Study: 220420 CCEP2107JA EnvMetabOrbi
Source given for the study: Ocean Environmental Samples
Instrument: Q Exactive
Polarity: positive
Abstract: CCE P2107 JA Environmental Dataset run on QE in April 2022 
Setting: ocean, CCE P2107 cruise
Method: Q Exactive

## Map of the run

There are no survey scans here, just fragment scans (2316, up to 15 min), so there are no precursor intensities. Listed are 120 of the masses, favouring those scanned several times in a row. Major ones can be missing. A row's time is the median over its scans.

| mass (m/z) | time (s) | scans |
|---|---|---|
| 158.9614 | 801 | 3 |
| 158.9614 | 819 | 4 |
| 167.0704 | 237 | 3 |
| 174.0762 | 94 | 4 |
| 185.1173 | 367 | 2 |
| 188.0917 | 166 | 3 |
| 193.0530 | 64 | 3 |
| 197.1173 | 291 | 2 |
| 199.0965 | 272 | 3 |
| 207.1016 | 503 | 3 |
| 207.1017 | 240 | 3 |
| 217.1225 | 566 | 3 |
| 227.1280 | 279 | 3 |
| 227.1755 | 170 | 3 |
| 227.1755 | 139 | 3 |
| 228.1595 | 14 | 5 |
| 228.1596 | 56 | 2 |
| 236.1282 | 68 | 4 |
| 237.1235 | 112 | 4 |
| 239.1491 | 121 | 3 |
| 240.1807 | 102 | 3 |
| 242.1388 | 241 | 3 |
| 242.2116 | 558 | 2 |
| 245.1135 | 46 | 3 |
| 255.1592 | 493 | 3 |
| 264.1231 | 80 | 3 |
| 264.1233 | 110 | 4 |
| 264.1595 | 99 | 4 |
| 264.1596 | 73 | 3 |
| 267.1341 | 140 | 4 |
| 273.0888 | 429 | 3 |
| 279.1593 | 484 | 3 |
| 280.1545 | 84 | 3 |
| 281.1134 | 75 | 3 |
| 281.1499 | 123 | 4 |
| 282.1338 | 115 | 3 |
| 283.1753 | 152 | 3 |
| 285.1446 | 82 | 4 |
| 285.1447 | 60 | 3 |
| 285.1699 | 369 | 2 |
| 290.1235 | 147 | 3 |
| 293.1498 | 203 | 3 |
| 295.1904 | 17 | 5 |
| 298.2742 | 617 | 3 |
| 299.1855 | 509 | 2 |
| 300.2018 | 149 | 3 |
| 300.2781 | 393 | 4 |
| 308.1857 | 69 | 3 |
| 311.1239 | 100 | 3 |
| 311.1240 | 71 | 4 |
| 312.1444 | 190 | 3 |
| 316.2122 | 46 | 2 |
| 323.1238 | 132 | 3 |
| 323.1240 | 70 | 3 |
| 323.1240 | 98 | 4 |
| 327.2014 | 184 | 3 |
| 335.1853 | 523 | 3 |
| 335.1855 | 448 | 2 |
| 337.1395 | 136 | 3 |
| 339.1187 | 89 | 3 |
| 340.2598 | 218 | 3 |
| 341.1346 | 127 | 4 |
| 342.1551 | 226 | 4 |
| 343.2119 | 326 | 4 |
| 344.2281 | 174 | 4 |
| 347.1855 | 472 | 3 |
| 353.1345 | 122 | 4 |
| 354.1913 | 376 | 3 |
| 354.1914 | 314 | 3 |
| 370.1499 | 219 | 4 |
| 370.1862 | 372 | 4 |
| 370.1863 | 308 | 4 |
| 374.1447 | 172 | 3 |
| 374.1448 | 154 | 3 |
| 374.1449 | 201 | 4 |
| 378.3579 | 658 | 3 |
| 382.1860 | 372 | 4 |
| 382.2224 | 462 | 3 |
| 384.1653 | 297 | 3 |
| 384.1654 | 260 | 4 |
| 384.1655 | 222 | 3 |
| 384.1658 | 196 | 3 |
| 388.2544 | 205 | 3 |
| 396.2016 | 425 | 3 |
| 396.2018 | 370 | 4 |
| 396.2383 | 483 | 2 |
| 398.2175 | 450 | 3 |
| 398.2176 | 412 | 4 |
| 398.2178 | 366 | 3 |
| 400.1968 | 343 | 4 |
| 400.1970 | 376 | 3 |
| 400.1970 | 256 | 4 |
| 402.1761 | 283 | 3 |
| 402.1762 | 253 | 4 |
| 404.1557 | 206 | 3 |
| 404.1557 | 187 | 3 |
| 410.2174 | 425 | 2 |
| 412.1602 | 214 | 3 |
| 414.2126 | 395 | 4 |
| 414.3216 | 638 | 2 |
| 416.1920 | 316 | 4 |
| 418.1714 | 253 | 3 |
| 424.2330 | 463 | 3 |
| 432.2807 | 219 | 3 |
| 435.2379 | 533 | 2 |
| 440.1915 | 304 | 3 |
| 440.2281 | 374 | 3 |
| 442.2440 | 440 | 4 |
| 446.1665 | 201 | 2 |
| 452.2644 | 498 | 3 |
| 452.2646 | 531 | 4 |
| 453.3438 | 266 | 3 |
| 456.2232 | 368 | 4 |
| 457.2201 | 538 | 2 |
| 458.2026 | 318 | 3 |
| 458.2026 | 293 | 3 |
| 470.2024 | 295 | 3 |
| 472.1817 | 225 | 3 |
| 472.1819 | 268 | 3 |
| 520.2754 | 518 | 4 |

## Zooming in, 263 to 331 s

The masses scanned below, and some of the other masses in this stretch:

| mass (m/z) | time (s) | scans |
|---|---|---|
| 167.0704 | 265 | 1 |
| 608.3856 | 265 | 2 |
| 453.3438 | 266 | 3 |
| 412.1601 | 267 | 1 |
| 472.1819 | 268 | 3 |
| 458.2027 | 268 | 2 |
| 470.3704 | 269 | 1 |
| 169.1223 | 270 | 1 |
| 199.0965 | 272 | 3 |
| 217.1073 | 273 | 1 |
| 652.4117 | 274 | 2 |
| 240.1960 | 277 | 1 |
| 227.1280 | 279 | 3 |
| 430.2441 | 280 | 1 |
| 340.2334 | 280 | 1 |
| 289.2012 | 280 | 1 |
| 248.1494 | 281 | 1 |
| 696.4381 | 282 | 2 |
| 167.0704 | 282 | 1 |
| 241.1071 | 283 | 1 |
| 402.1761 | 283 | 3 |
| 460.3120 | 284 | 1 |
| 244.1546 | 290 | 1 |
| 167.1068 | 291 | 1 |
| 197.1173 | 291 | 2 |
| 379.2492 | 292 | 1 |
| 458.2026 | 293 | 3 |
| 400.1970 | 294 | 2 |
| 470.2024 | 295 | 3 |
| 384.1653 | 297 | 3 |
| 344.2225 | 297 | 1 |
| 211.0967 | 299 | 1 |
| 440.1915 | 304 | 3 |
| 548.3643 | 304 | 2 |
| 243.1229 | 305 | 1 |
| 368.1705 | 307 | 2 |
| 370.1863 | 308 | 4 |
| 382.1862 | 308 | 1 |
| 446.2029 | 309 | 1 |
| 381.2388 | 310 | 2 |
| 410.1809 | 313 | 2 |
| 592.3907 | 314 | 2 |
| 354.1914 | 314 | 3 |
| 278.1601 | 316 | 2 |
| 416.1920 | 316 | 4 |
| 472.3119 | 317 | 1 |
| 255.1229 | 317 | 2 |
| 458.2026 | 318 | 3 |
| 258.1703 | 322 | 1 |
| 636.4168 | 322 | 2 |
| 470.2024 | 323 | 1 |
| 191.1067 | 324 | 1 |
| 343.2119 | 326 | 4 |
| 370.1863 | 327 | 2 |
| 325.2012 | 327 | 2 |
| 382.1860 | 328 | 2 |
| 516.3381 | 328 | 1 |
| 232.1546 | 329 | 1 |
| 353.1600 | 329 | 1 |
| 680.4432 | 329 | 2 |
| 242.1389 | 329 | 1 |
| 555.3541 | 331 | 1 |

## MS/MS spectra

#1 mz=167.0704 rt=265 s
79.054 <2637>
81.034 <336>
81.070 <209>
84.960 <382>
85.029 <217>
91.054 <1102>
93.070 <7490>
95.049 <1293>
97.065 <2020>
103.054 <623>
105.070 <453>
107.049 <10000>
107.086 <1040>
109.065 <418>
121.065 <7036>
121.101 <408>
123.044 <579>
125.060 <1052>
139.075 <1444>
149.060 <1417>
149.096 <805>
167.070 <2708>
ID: The ion is C9H11O3+. (p = 1.00).
Assigned peaks:
- m/z 167.070 C9H11O3+ (precursor)
- m/z 149.060 C9H9O2+ (H2O lost)
- m/z 139.075 C8H11O2+ (CO lost)
- m/z 125.060 C7H9O2+ (C2H2O lost)
- m/z 123.044 C7H7O2+ (C2H4O lost)
- m/z 121.065 C8H9O+ (CH2O2 lost)
- m/z 109.065 C7H9O+ (C2H2O2 lost)
- m/z 107.049 C7H7O+ (C2H4O2 lost)
- m/z 105.070 C8H9+ (CH2O3 lost)
- m/z 103.054 C8H7+ (CH2O2 + H2O lost)
- m/z 97.065 C6H9O+ (C3H2O2 lost)
- m/z 95.049 C6H7O+ (C3H4O2 lost)
- m/z 93.070 C7H9+ (C2H2O3 lost)
- m/z 91.054 C7H7+ (C2H4O3 lost)
- m/z 79.054 C6H7+ (C3H4O3 lost)

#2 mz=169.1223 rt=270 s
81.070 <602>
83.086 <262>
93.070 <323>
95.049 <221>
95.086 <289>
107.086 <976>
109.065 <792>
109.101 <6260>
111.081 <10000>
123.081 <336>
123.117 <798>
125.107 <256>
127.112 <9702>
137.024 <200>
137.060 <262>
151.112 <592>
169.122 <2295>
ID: The ion is C10H17O2+. (p = 1.00).
Assigned peaks:
- m/z 169.122 C10H17O2+ (precursor)
- m/z 151.112 C10H15O+ (H2O lost)
- m/z 127.112 C8H15O+ (C2H2O lost)
- m/z 123.117 C9H15+ (CH2O2 lost)
- m/z 111.081 C7H11O+ (C3H6O lost)
- m/z 109.101 C8H13+ (C2H4O2 lost)
- m/z 109.065 C7H9O+ (C3H8O lost)
- m/z 107.086 C8H11+ (C2H6O2 lost)
- m/z 81.070 C6H9+ (C4H8O2 lost)

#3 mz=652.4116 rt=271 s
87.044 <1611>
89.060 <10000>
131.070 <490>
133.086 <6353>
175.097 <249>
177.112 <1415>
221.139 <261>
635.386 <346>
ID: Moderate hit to HO-PEG14-OH, OCCOCCOCCOCCOCCOCCOCCOCCOCCOCCOCCOCCOCCOCCO; C28H58O15 as [M+NH4]+. The formula is firmer than the structure.
Assigned peaks:
- m/z 635.386 C28H59O15+ (NH3 lost)
- m/z 221.139 C10H21O5+
- m/z 177.112 C8H17O4+
- m/z 175.097 C8H15O4+
- m/z 133.086 C6H13O3+
- m/z 131.070 C6H11O3+
- m/z 89.060 C4H9O2+
- m/z 87.044 C4H7O2+

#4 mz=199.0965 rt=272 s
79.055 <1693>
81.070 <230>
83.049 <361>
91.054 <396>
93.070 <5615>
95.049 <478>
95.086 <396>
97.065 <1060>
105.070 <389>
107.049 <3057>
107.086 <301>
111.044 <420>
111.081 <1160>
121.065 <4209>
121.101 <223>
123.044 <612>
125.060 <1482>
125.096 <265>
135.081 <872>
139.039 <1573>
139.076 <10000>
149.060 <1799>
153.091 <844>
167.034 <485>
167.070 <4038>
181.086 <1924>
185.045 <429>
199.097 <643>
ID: Likely formula C10H14O4 ([M+H]+, ion C10H15O4+). (p = 0.83).
Assigned peaks:
- m/z 199.097 C10H15O4+ (precursor)
- m/z 181.086 C10H13O3+ (H2O lost)
- m/z 167.070 C9H11O3+ (CH4O lost)
- m/z 153.091 C9H13O2+ (CH2O2 lost)
- m/z 149.060 C9H9O2+
- m/z 139.076 C8H11O2+ (C2H4O2 lost)
- m/z 139.039 C7H7O3+ (C3H8O lost)
- m/z 135.081 C9H11O+ (CH2O2 + H2O lost)
- m/z 125.060 C7H9O2+ (C3H6O2 lost)
- m/z 123.044 C7H7O2+ (C3H8O2 lost)
- m/z 121.065 C8H9O+ (C2H6O3 lost)
- m/z 111.081 C7H11O+ (C3H4O3 lost)
- m/z 111.044 C6H7O2+ (C4H8O2 lost)
- m/z 107.049 C7H7O+ (C3H8O3 lost)
- m/z 97.065 C6H9O+ (C4H6O3 lost)
- m/z 95.049 C6H7O+ (C4H8O3 lost)
- m/z 93.070 C7H9+ (C3H6O4 lost)
- m/z 79.055 C6H7+ (C4H8O4 lost)

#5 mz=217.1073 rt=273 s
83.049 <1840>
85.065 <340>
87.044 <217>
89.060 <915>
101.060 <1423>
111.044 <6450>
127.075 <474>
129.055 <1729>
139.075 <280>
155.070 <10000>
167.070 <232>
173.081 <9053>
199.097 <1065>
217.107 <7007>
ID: The ion is C10H17O5+. (p = 0.99).
Assigned peaks:
- m/z 217.107 C10H17O5+ (precursor)
- m/z 199.097 C10H15O4+ (H2O lost)
- m/z 173.081 C8H13O4+ (C2H4O lost)
- m/z 155.070 C8H11O3+ (C2H6O2 lost)
- m/z 129.055 C6H9O3+ (C4H8O2 lost)
- m/z 127.075 C7H11O2+ (C3H6O3 lost)
- m/z 111.044 C6H7O2+ (C4H10O3 lost)
- m/z 101.060 C5H9O2+ (C5H8O3 lost)
- m/z 89.060 C4H9O2+ (C6H8O3 lost)
- m/z 83.049 C5H7O+ (C5H10O4 lost)

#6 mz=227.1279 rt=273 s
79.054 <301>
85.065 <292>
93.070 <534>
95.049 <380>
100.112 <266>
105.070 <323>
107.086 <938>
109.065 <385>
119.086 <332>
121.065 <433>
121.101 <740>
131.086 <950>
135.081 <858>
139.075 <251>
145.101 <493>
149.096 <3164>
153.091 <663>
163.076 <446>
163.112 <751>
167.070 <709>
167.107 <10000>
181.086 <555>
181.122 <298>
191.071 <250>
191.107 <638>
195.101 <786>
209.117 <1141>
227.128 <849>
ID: Likely formula C12H18O4 ([M+H]+, ion C12H19O4+). (p = 0.94).
Assigned peaks:
- m/z 227.128 C12H19O4+ (precursor)
- m/z 209.117 C12H17O3+ (H2O lost)
- m/z 195.101 C11H15O3+ (CH4O lost)
- m/z 191.107 C12H15O2+ (2 H2O lost)
- m/z 181.086 C10H13O3+ (C2H6O lost)
- m/z 167.107 C10H15O2+ (C2H4O2 lost)
- m/z 167.070 C9H11O3+ (C3H8O lost)
- m/z 163.112 C11H15O+ (CH2O2 + H2O lost)
- m/z 163.076 C10H11O2+
- m/z 153.091 C9H13O2+ (C3H6O2 lost)
- m/z 149.096 C10H13O+ (C2H6O3 lost)
- m/z 145.101 C11H13+
- m/z 135.081 C9H11O+ (C3H8O3 lost)
- m/z 131.086 C10H11+
- m/z 121.101 C9H13+ (C3H6O4 lost)
- m/z 121.065 C8H9O+ (C4H10O3 lost)
- m/z 107.086 C8H11+ (C4H8O4 lost)
- m/z 93.070 C7H9+ (C5H10O4 lost)

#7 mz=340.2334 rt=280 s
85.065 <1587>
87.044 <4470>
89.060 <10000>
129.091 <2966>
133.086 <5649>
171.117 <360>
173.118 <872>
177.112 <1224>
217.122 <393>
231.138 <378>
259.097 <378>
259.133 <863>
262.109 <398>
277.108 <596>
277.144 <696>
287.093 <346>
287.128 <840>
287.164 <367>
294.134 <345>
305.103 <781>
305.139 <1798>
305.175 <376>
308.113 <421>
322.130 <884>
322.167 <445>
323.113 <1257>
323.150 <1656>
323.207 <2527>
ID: Likely formula C15H30O7 ([M+NH4]+, ion C15H34NO7+). (p = 0.99).
Structure candidates for C15H30O7 [M+NH4]+, most likely first:
- C=CCOCCOCCOCCOCCOCCOCCO (43%)
- C=C(C)OCCOCCOCCOCCOCCOCCO (4%)
- none of these (53%)
Assigned peaks:
- m/z 323.207 C15H31O7+ (NH3 lost)
- m/z 177.112 C8H17O4+ (C7H17NO3 lost)
- m/z 173.118 C9H17O3+
- m/z 133.086 C6H13O3+
- m/z 129.091 C7H13O2+
- m/z 89.060 C4H9O2+
- m/z 87.044 C4H7O2+
- m/z 85.065 C5H9O+

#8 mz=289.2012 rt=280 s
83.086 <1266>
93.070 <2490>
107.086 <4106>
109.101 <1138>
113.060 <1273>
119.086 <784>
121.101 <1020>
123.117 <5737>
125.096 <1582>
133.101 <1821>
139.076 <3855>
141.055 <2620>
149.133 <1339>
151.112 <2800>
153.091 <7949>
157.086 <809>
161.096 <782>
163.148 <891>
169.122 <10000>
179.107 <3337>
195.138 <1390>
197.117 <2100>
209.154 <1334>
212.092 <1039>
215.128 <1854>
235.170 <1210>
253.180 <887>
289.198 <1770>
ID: Likely formula C15H28O5 ([M+H]+, ion C15H29O5+). (p = 0.91).
Assigned peaks:
- m/z 253.180 C15H25O3+ (2 H2O lost)
- m/z 235.170 C15H23O2+ (3 H2O lost)
- m/z 215.128 C11H19O4+ (C4H10O lost)
- m/z 209.154 C13H21O2+
- m/z 195.138 C12H19O2+
- m/z 169.122 C10H17O2+ (C5H12O3 lost)
- m/z 163.148 C12H19+
- m/z 157.086 C8H13O3+ (C7H16O2 lost)
- m/z 153.091 C9H13O2+
- m/z 151.112 C10H15O+
- m/z 149.133 C11H17+
- m/z 141.055 C7H9O3+
- m/z 139.076 C8H11O2+
- m/z 133.101 C10H13+
- m/z 125.096 C8H13O+ (C7H16O4 lost)
- m/z 123.117 C9H15+ (C6H14O5 lost)
- m/z 121.101 C9H13+
- m/z 119.086 C9H11+
- m/z 113.060 C6H9O2+ (C9H20O3 lost)
- m/z 109.101 C8H13+ (C7H16O5 lost)
- m/z 107.086 C8H11+
- m/z 93.070 C7H9+
- m/z 83.086 C6H11+

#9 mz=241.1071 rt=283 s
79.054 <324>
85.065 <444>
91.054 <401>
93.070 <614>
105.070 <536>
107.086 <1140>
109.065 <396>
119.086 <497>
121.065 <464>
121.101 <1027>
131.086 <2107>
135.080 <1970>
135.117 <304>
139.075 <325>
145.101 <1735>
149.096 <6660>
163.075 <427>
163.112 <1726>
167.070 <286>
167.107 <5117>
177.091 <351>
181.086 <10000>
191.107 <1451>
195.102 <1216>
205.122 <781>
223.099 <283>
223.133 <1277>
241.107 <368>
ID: Likely formula C12H16O5 ([M+H]+, ion C12H17O5+). (p = 0.87).
Assigned peaks:
- m/z 241.107 C12H17O5+ (precursor)
- m/z 195.102 C11H15O3+ (CH2O2 lost)
- m/z 181.086 C10H13O3+ (C2H4O2 lost)
- m/z 167.107 C10H15O2+ (C2H2O3 lost)
- m/z 163.112 C11H15O+ (CH2O4 lost)
- m/z 163.075 C10H11O2+ (C2H6O3 lost)
- m/z 149.096 C10H13O+ (C2H4O4 lost)
- m/z 145.101 C11H13+ (CH4O5 lost)
- m/z 135.080 C9H11O+ (C3H6O4 lost)
- m/z 131.086 C10H11+ (C2H6O5 lost)
- m/z 121.101 C9H13+ (C3H4O5 lost)
- m/z 121.065 C8H9O+ (C4H8O4 lost)
- m/z 119.086 C9H11+ (C3H6O5 lost)
- m/z 107.086 C8H11+ (C4H6O5 lost)
- m/z 105.070 C8H9+ (C4H8O5 lost)
- m/z 93.070 C7H9+ (C5H8O5 lost)
- m/z 91.054 C7H7+ (C5H10O5 lost)
- m/z 85.065 C5H9O+ (C7H8O4 lost)

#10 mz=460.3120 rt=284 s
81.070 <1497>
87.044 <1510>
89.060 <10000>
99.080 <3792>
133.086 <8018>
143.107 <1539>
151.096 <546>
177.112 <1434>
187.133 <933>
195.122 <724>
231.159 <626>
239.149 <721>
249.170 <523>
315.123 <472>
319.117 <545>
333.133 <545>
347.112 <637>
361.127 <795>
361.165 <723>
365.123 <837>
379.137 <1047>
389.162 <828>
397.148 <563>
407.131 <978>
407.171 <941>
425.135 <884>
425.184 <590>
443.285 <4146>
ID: Likely formula C20H42O10 ([M+NH4]+, ion C20H46NO10+). (p = 0.99).
Assigned peaks:
- m/z 443.285 C20H43O10+ (NH3 lost)
- m/z 249.170 C12H25O5+
- m/z 239.149 C10H23O6+
- m/z 231.159 C12H23O4+
- m/z 195.122 C8H19O5+
- m/z 187.133 C10H19O3+
- m/z 177.112 C8H17O4+
- m/z 151.096 C6H15O4+
- m/z 143.107 C8H15O2+
- m/z 133.086 C6H13O3+
- m/z 99.080 C6H11O+
- m/z 89.060 C4H9O2+
- m/z 87.044 C4H7O2+
- m/z 81.070 C6H9+

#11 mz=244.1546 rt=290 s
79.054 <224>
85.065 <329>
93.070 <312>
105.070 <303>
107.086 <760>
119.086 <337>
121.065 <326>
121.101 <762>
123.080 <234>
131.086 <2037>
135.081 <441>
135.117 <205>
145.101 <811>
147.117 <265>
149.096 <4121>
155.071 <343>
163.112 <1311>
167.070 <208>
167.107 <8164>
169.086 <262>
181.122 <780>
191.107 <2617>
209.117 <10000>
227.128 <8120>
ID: The ion is C12H22NO4+. (p = 1.00).
Assigned peaks:
- m/z 227.128 C12H19O4+ (NH3 lost)
- m/z 209.117 C12H17O3+ (H2O + NH3 lost)
- m/z 191.107 C12H15O2+ (2 H2O + NH3 lost)
- m/z 181.122 C11H17O2+ (CH5NO2 lost)
- m/z 167.107 C10H15O2+ (C2H7NO2 lost)
- m/z 163.112 C11H15O+
- m/z 149.096 C10H13O+
- m/z 145.101 C11H13+
- m/z 135.081 C9H11O+
- m/z 131.086 C10H11+
- m/z 121.101 C9H13+ (C3H9NO4 lost)
- m/z 107.086 C8H11+ (C4H11NO4 lost)

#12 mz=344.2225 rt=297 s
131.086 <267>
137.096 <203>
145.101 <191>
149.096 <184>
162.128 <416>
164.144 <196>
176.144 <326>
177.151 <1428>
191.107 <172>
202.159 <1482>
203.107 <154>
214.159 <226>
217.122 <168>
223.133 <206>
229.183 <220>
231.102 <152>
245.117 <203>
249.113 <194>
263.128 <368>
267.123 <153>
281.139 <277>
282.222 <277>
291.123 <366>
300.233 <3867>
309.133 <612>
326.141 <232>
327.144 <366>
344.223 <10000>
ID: The ion is C21H30NO3+. (p = 0.94).
Assigned peaks:
- m/z 344.223 C21H30NO3+ (precursor)
- m/z 300.233 C20H30NO+ (CO2 lost)
- m/z 282.222 C20H28N+ (CH2O3 lost)
- m/z 245.117 C15H17O3+ (C6H13N lost)
- m/z 223.133 C13H19O3+ (C8H11N lost)
- m/z 217.122 C14H17O2+ (C7H13NO lost)
- m/z 214.159 C15H20N+ (C6H10O3 lost)
- m/z 202.159 C14H20N+ (C7H10O3 lost)
- m/z 191.107 C12H15O2+ (C9H15NO lost)
- m/z 177.151 C12H19N+•
- m/z 176.144 C12H18N+ (C9H12O3 lost)
- m/z 164.144 C11H18N+ (C10H12O3 lost)
- m/z 162.128 C11H16N+ (C10H14O3 lost)
- m/z 149.096 C10H13O+ (C11H17NO2 lost)
- m/z 145.101 C11H13+ (C10H17NO3 lost)
- m/z 137.096 C9H13O+
- m/z 131.086 C10H11+

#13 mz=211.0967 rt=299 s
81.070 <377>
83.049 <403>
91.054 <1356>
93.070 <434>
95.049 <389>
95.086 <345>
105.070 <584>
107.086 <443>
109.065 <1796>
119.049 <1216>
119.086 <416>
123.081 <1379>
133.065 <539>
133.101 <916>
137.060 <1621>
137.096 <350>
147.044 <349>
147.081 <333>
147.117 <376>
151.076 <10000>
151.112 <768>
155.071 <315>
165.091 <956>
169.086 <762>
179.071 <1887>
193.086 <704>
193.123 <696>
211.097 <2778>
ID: The ion is C11H15O4+. (p = 1.00).
Assigned peaks:
- m/z 211.097 C11H15O4+ (precursor)
- m/z 193.086 C11H13O3+ (H2O lost)
- m/z 179.071 C10H11O3+ (CH4O lost)
- m/z 169.086 C9H13O3+ (C2H2O lost)
- m/z 165.091 C10H13O2+ (CH2O2 lost)
- m/z 151.076 C9H11O2+ (C2H4O2 lost)
- m/z 137.060 C8H9O2+ (C3H6O2 lost)
- m/z 133.101 C10H13+ (CH2O4 lost)
- m/z 133.065 C9H9O+ (C2H6O3 lost)
- m/z 123.081 C8H11O+ (C3H4O3 lost)
- m/z 119.086 C9H11+ (C2H4O4 lost)
- m/z 119.049 C8H7O+ (C3H8O3 lost)
- m/z 109.065 C7H9O+ (C4H6O3 lost)
- m/z 107.086 C8H11+ (C3H4O4 lost)
- m/z 105.070 C8H9+ (C3H6O4 lost)
- m/z 93.070 C7H9+ (C4H6O4 lost)
- m/z 91.054 C7H7+ (C4H8O4 lost)
- m/z 83.049 C5H7O+ (C6H8O3 lost)

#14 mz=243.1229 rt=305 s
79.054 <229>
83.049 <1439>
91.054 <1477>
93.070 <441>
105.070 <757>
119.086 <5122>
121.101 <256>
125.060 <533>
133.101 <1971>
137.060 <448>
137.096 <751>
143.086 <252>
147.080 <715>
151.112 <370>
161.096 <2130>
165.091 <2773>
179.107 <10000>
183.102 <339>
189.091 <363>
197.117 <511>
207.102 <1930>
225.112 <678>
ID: Likely formula C12H18O5 ([M+H]+, ion C12H19O5+). (p = 0.87).
Assigned peaks:
- m/z 225.112 C12H17O4+ (H2O lost)
- m/z 207.102 C12H15O3+ (2 H2O lost)
- m/z 197.117 C11H17O3+ (CH2O2 lost)
- m/z 179.107 C11H15O2+ (CH2O2 + H2O lost)
- m/z 165.091 C10H13O2+ (C2H6O3 lost)
- m/z 161.096 C11H13O+
- m/z 147.080 C10H11O+
- m/z 137.096 C9H13O+ (C3H6O4 lost)
- m/z 137.060 C8H9O2+ (C4H10O3 lost)
- m/z 133.101 C10H13+ (C2H6O5 lost)
- m/z 125.060 C7H9O2+ (C5H10O3 lost)
- m/z 119.086 C9H11+ (C3H8O5 lost)
- m/z 105.070 C8H9+ (C4H10O5 lost)
- m/z 93.070 C7H9+ (C5H10O5 lost)
- m/z 91.054 C7H7+ (C5H12O5 lost)
- m/z 83.049 C5H7O+ (C7H12O4 lost)

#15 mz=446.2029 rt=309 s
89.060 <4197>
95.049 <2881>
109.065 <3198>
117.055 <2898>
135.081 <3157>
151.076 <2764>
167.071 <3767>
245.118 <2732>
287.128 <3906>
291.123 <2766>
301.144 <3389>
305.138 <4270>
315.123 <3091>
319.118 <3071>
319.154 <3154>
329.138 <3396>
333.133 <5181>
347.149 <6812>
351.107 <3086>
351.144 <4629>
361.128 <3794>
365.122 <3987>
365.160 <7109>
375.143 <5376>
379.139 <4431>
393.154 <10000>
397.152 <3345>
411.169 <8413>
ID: Likely formula C20H28O10 ([M+NH4]+, ion C20H32NO10+). (p = 0.88).
Assigned peaks:
- m/z 393.154 C20H25O8+ (2 H2O + NH3 lost)
- m/z 379.139 C19H23O8+
- m/z 365.160 C19H25O7+
- m/z 365.122 C18H21O8+
- m/z 361.128 C19H21O7+
- m/z 351.144 C18H23O7+
- m/z 351.107 C17H19O8+
- m/z 347.149 C19H23O6+
- m/z 333.133 C18H21O6+
- m/z 329.138 C19H21O5+
- m/z 319.154 C18H23O5+
- m/z 319.118 C17H19O6+
- m/z 315.123 C18H19O5+
- m/z 305.138 C17H21O5+
- m/z 301.144 C18H21O4+
- m/z 287.128 C17H19O4+
- m/z 245.118 C15H17O3+
- m/z 167.071 C9H11O3+
- m/z 151.076 C9H11O2+
- m/z 135.081 C9H11O+
- m/z 117.055 C5H9O3+
- m/z 109.065 C7H9O+
- m/z 95.049 C6H7O+
- m/z 89.060 C4H9O2+

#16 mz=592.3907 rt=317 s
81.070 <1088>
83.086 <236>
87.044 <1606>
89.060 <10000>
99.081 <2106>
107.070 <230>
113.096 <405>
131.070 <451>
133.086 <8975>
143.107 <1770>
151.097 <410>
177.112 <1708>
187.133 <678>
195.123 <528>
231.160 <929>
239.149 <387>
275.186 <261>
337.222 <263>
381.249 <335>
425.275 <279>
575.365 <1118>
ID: Likely formula C26H54O13 ([M+NH4]+, ion C26H58NO13+). (p = 0.99). Likely class: Organooxygen compounds.
Assigned peaks:
- m/z 575.365 C26H55O13+ (NH3 lost)
- m/z 231.160 C12H23O4+
- m/z 195.123 C8H19O5+
- m/z 187.133 C10H19O3+
- m/z 177.112 C8H17O4+
- m/z 151.097 C6H15O4+
- m/z 143.107 C8H15O2+
- m/z 133.086 C6H13O3+
- m/z 131.070 C6H11O3+
- m/z 113.096 C7H13O+
- m/z 99.081 C6H11O+
- m/z 89.060 C4H9O2+
- m/z 87.044 C4H7O2+
- m/z 81.070 C6H9+

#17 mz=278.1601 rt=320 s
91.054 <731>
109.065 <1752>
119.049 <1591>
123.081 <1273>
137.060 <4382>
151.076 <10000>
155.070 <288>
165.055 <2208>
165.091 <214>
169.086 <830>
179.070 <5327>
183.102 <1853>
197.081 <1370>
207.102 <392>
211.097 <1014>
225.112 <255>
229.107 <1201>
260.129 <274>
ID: Likely formula C12H20O6 ([M+NH4]+, ion C12H24NO6+). (p = 0.99).
Assigned peaks:
- m/z 229.107 C11H17O5+
- m/z 211.097 C11H15O4+
- m/z 197.081 C10H13O4+
- m/z 183.102 C10H15O3+
- m/z 179.070 C10H11O3+
- m/z 169.086 C9H13O3+
- m/z 165.055 C9H9O3+
- m/z 151.076 C9H11O2+
- m/z 137.060 C8H9O2+
- m/z 123.081 C8H11O+
- m/z 119.049 C8H7O+
- m/z 109.065 C7H9O+
- m/z 91.054 C7H7+

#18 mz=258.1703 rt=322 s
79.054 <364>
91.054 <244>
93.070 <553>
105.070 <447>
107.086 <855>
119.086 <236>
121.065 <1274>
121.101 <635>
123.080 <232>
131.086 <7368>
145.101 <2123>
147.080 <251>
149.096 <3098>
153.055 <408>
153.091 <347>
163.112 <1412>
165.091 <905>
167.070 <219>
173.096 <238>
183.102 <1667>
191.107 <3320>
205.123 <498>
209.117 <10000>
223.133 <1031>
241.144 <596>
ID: The ion is C13H24NO4+. (p = 1.00).
Assigned peaks:
- m/z 241.144 C13H21O4+ (NH3 lost)
- m/z 223.133 C13H19O3+ (H2O + NH3 lost)
- m/z 209.117 C12H17O3+
- m/z 205.123 C13H17O2+ (2 H2O + NH3 lost)
- m/z 191.107 C12H15O2+
- m/z 183.102 C10H15O3+ (C3H9NO lost)
- m/z 165.091 C10H13O2+
- m/z 163.112 C11H15O+
- m/z 149.096 C10H13O+
- m/z 145.101 C11H13+
- m/z 131.086 C10H11+
- m/z 121.101 C9H13+ (C4H11NO4 lost)
- m/z 121.065 C8H9O+
- m/z 107.086 C8H11+ (C5H13NO4 lost)
- m/z 105.070 C8H9+
- m/z 93.070 C7H9+ (C6H15NO4 lost)

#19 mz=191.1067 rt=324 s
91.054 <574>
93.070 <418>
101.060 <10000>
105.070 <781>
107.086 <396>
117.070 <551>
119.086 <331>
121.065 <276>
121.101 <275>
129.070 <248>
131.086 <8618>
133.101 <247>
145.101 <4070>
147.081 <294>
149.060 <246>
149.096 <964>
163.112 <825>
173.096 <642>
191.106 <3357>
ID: The ion is C12H15O2+. (p = 1.00).
Assigned peaks:
- m/z 191.106 C12H15O2+ (precursor)
- m/z 173.096 C12H13O+ (H2O lost)
- m/z 163.112 C11H15O+ (CO lost)
- m/z 149.096 C10H13O+ (C2H2O lost)
- m/z 145.101 C11H13+ (CH2O2 lost)
- m/z 131.086 C10H11+ (C2H4O2 lost)
- m/z 117.070 C9H9+ (C3H6O2 lost)
- m/z 105.070 C8H9+ (C4H6O2 lost)
- m/z 101.060 C5H9O2+ (C7H6 lost)
- m/z 93.070 C7H9+ (C5H6O2 lost)
- m/z 91.054 C7H7+ (C5H8O2 lost)

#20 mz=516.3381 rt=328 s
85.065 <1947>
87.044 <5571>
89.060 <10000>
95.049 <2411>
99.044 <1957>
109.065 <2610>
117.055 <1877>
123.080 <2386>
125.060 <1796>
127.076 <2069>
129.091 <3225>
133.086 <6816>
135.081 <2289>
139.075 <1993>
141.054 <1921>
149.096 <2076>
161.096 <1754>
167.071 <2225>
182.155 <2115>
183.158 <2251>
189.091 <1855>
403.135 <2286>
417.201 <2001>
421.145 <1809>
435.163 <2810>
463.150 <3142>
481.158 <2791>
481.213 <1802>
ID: The ion is C23H50NO11+. This scan alone may not settle the call. (p = 0.97).
Assigned peaks:
- m/z 189.091 C12H13O2+
- m/z 182.155 C11H20NO+
- m/z 167.071 C9H11O3+
- m/z 161.096 C11H13O+
- m/z 149.096 C10H13O+
- m/z 141.054 C7H9O3+
- m/z 139.075 C8H11O2+
- m/z 135.081 C9H11O+
- m/z 133.086 C6H13O3+
- m/z 129.091 C7H13O2+
- m/z 127.076 C7H11O2+
- m/z 125.060 C7H9O2+
- m/z 123.080 C8H11O+
- m/z 117.055 C5H9O3+
- m/z 109.065 C7H9O+
- m/z 99.044 C5H7O2+
- m/z 95.049 C6H7O+
- m/z 89.060 C4H9O2+
- m/z 87.044 C4H7O2+
- m/z 85.065 C5H9O+

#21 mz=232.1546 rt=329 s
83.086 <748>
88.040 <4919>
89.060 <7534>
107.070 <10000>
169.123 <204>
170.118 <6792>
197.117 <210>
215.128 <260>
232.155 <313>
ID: The ion is C11H22NO4+. (p = 1.00).
Assigned peaks:
- m/z 232.155 C11H22NO4+ (precursor)
- m/z 170.118 C9H16NO2+ (C2H6O2 lost)
- m/z 107.070 C4H11O3+ (C7H11NO lost)
- m/z 89.060 C4H9O2+ (C7H13NO2 lost)
- m/z 88.040 C3H6NO2+ (C8H16O2 lost)
- m/z 83.086 C6H11+ (C5H11NO4 lost)

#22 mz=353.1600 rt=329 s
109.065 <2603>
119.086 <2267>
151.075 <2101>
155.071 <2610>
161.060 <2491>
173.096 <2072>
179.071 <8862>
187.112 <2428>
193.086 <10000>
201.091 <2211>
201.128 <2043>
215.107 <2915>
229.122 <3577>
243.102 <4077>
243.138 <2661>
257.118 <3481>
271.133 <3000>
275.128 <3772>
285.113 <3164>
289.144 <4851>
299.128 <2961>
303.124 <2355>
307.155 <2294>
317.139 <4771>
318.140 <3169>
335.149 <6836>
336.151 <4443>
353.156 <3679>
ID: The ion is C18H25O7+. (p = 1.00).
Assigned peaks:
- m/z 353.156 C18H25O7+ (precursor)
- m/z 335.149 C18H23O6+ (H2O lost)
- m/z 317.139 C18H21O5+ (2 H2O lost)
- m/z 307.155 C17H23O5+ (CH2O2 lost)
- m/z 303.124 C17H19O5+
- m/z 299.128 C18H19O4+ (3 H2O lost)
- m/z 289.144 C17H21O4+ (CH2O2 + H2O lost)
- m/z 285.113 C17H17O4+
- m/z 275.128 C16H19O4+ (C2H6O3 lost)
- m/z 271.133 C17H19O3+
- m/z 257.118 C16H17O3+
- m/z 243.138 C16H19O2+ (C2H6O5 lost)
- m/z 243.102 C15H15O3+
- m/z 229.122 C15H17O2+ (C3H8O5 lost)
- m/z 215.107 C14H15O2+ (C4H10O5 lost)
- m/z 201.128 C14H17O+ (C4H8O6 lost)
- m/z 201.091 C13H13O2+ (C5H12O5 lost)
- m/z 193.086 C11H13O3+ (C7H12O4 lost)
- m/z 187.112 C13H15O+ (C5H10O6 lost)
- m/z 179.071 C10H11O3+ (C8H14O4 lost)
- m/z 173.096 C12H13O+ (C6H12O6 lost)
- m/z 161.060 C10H9O2+ (C8H16O5 lost)
- m/z 155.071 C8H11O3+ (C10H14O4 lost)
- m/z 151.075 C9H11O2+
- m/z 119.086 C9H11+
- m/z 109.065 C7H9O+

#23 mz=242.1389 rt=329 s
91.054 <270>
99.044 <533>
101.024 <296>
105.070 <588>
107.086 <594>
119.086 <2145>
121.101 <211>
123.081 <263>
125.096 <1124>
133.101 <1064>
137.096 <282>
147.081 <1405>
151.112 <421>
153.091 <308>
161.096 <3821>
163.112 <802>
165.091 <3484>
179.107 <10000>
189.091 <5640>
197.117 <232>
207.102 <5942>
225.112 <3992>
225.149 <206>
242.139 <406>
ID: The ion is C12H20NO4+. (p = 1.00).
Assigned peaks:
- m/z 242.139 C12H20NO4+ (precursor)
- m/z 225.112 C12H17O4+ (NH3 lost)
- m/z 207.102 C12H15O3+ (H2O + NH3 lost)
- m/z 189.091 C12H13O2+ (2 H2O + NH3 lost)
- m/z 179.107 C11H15O2+ (CH5NO2 lost)
- m/z 165.091 C10H13O2+ (C2H7NO2 lost)
- m/z 163.112 C11H15O+ (CH5NO3 lost)
- m/z 161.096 C11H13O+
- m/z 151.112 C10H15O+ (C2H5NO3 lost)
- m/z 147.081 C10H11O+
- m/z 133.101 C10H13+ (C2H7NO4 lost)
- m/z 125.096 C8H13O+ (C4H7NO3 lost)
- m/z 119.086 C9H11+ (C3H9NO4 lost)
- m/z 107.086 C8H11+ (C4H9NO4 lost)
- m/z 105.070 C8H9+ (C4H11NO4 lost)
- m/z 99.044 C5H7O2+ (C7H13NO2 lost)

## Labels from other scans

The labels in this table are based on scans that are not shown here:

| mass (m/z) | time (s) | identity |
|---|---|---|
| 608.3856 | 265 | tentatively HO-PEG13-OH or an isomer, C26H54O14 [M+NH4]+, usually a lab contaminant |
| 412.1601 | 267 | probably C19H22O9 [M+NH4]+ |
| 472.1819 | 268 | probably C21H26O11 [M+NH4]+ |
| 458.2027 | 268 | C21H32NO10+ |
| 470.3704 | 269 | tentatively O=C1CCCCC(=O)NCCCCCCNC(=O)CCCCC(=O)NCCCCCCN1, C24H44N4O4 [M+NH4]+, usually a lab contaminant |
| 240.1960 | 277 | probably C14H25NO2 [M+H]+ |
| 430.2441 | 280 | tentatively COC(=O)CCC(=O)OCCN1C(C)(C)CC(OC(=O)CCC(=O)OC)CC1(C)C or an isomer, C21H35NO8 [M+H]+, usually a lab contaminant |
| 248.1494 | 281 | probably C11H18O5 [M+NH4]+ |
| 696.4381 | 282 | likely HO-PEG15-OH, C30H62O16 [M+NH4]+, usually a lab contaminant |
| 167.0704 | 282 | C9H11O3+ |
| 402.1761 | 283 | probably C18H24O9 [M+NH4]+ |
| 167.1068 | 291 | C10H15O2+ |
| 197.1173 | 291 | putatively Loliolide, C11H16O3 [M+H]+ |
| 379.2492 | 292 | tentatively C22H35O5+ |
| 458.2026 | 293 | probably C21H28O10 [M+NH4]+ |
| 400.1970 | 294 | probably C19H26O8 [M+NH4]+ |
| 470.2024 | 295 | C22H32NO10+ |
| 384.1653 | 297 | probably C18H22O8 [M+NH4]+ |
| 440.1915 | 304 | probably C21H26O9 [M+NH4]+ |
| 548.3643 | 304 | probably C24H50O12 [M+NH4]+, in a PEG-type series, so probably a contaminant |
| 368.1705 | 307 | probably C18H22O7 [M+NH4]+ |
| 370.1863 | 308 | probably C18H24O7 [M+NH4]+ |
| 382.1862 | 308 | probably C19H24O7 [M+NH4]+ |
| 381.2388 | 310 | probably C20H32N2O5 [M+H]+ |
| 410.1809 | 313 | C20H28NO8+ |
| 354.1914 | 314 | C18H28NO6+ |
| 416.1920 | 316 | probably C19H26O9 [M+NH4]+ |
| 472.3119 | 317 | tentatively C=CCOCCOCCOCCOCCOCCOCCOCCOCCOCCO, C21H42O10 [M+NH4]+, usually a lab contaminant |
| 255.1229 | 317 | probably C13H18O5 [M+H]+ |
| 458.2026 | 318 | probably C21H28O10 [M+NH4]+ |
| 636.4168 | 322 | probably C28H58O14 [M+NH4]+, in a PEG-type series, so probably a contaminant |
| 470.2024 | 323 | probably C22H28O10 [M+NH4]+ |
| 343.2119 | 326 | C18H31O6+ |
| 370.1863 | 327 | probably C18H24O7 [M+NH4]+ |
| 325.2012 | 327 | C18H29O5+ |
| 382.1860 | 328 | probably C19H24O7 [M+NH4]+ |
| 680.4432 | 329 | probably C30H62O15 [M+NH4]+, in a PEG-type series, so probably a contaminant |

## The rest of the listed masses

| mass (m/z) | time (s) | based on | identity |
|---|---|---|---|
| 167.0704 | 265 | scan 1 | C9H11O3+ |
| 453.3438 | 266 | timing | probably [M+H]+ of the molecule that gives 470.3704 (tentatively O=C1CCCCC(=O)NCCCCCCNC(=O)CCCCC(=O)NCCCCCCN1), usually a lab contaminant |
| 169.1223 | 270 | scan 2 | C10H17O2+ |
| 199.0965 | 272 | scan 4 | probably C10H14O4 [M+H]+ |
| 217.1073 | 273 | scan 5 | C10H17O5+ |
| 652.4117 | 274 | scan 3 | tentatively HO-PEG14-OH or an isomer, C28H58O15 [M+NH4]+, usually a lab contaminant |
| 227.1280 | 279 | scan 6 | probably C12H18O4 [M+H]+ |
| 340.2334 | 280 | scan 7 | probably C15H30O7 [M+NH4]+, in a PEG-type series, so probably a contaminant |
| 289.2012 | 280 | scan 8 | probably C15H28O5 [M+H]+ |
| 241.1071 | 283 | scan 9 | probably C12H16O5 [M+H]+ |
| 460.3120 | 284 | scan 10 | probably C20H42O10 [M+NH4]+, in a PEG-type series, so probably a contaminant |
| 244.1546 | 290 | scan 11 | C12H22NO4+ |
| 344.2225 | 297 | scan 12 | C21H30NO3+ |
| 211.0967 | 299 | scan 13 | C11H15O4+ |
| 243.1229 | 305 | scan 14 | probably C12H18O5 [M+H]+ |
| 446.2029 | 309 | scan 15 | probably C20H28O10 [M+NH4]+ |
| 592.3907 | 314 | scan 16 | probably C26H54O13 [M+NH4]+, in a PEG-type series, so probably a contaminant |
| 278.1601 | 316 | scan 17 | probably C12H20O6 [M+NH4]+ |
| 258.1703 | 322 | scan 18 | C13H24NO4+ |
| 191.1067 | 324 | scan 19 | C12H15O2+ |
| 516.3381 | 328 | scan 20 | probably C23H50NO11+, in a PEG-type series, so probably a contaminant |
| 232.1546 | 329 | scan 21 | C11H22NO4+ |
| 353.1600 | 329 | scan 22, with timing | probably [M+H]+ of the molecule that gives 370.1863 (C18H24O7) |
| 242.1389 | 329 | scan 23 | C12H20NO4+ |
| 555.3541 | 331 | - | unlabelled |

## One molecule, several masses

- At 269 s, 2 masses probably come from one molecule, tentatively O=C1CCCCC(=O)NCCCCCCNC(=O)CCCCC(=O)NCCCCCCN1 (C24H44N4O4), usually a lab contaminant: 470.3704 [M+NH4]+ and 453.3438 [M+H]+.
- At 327 s, 2 masses probably come from one molecule, C18H24O7: 370.1863 [M+NH4]+ and 353.1600 [M+H]+.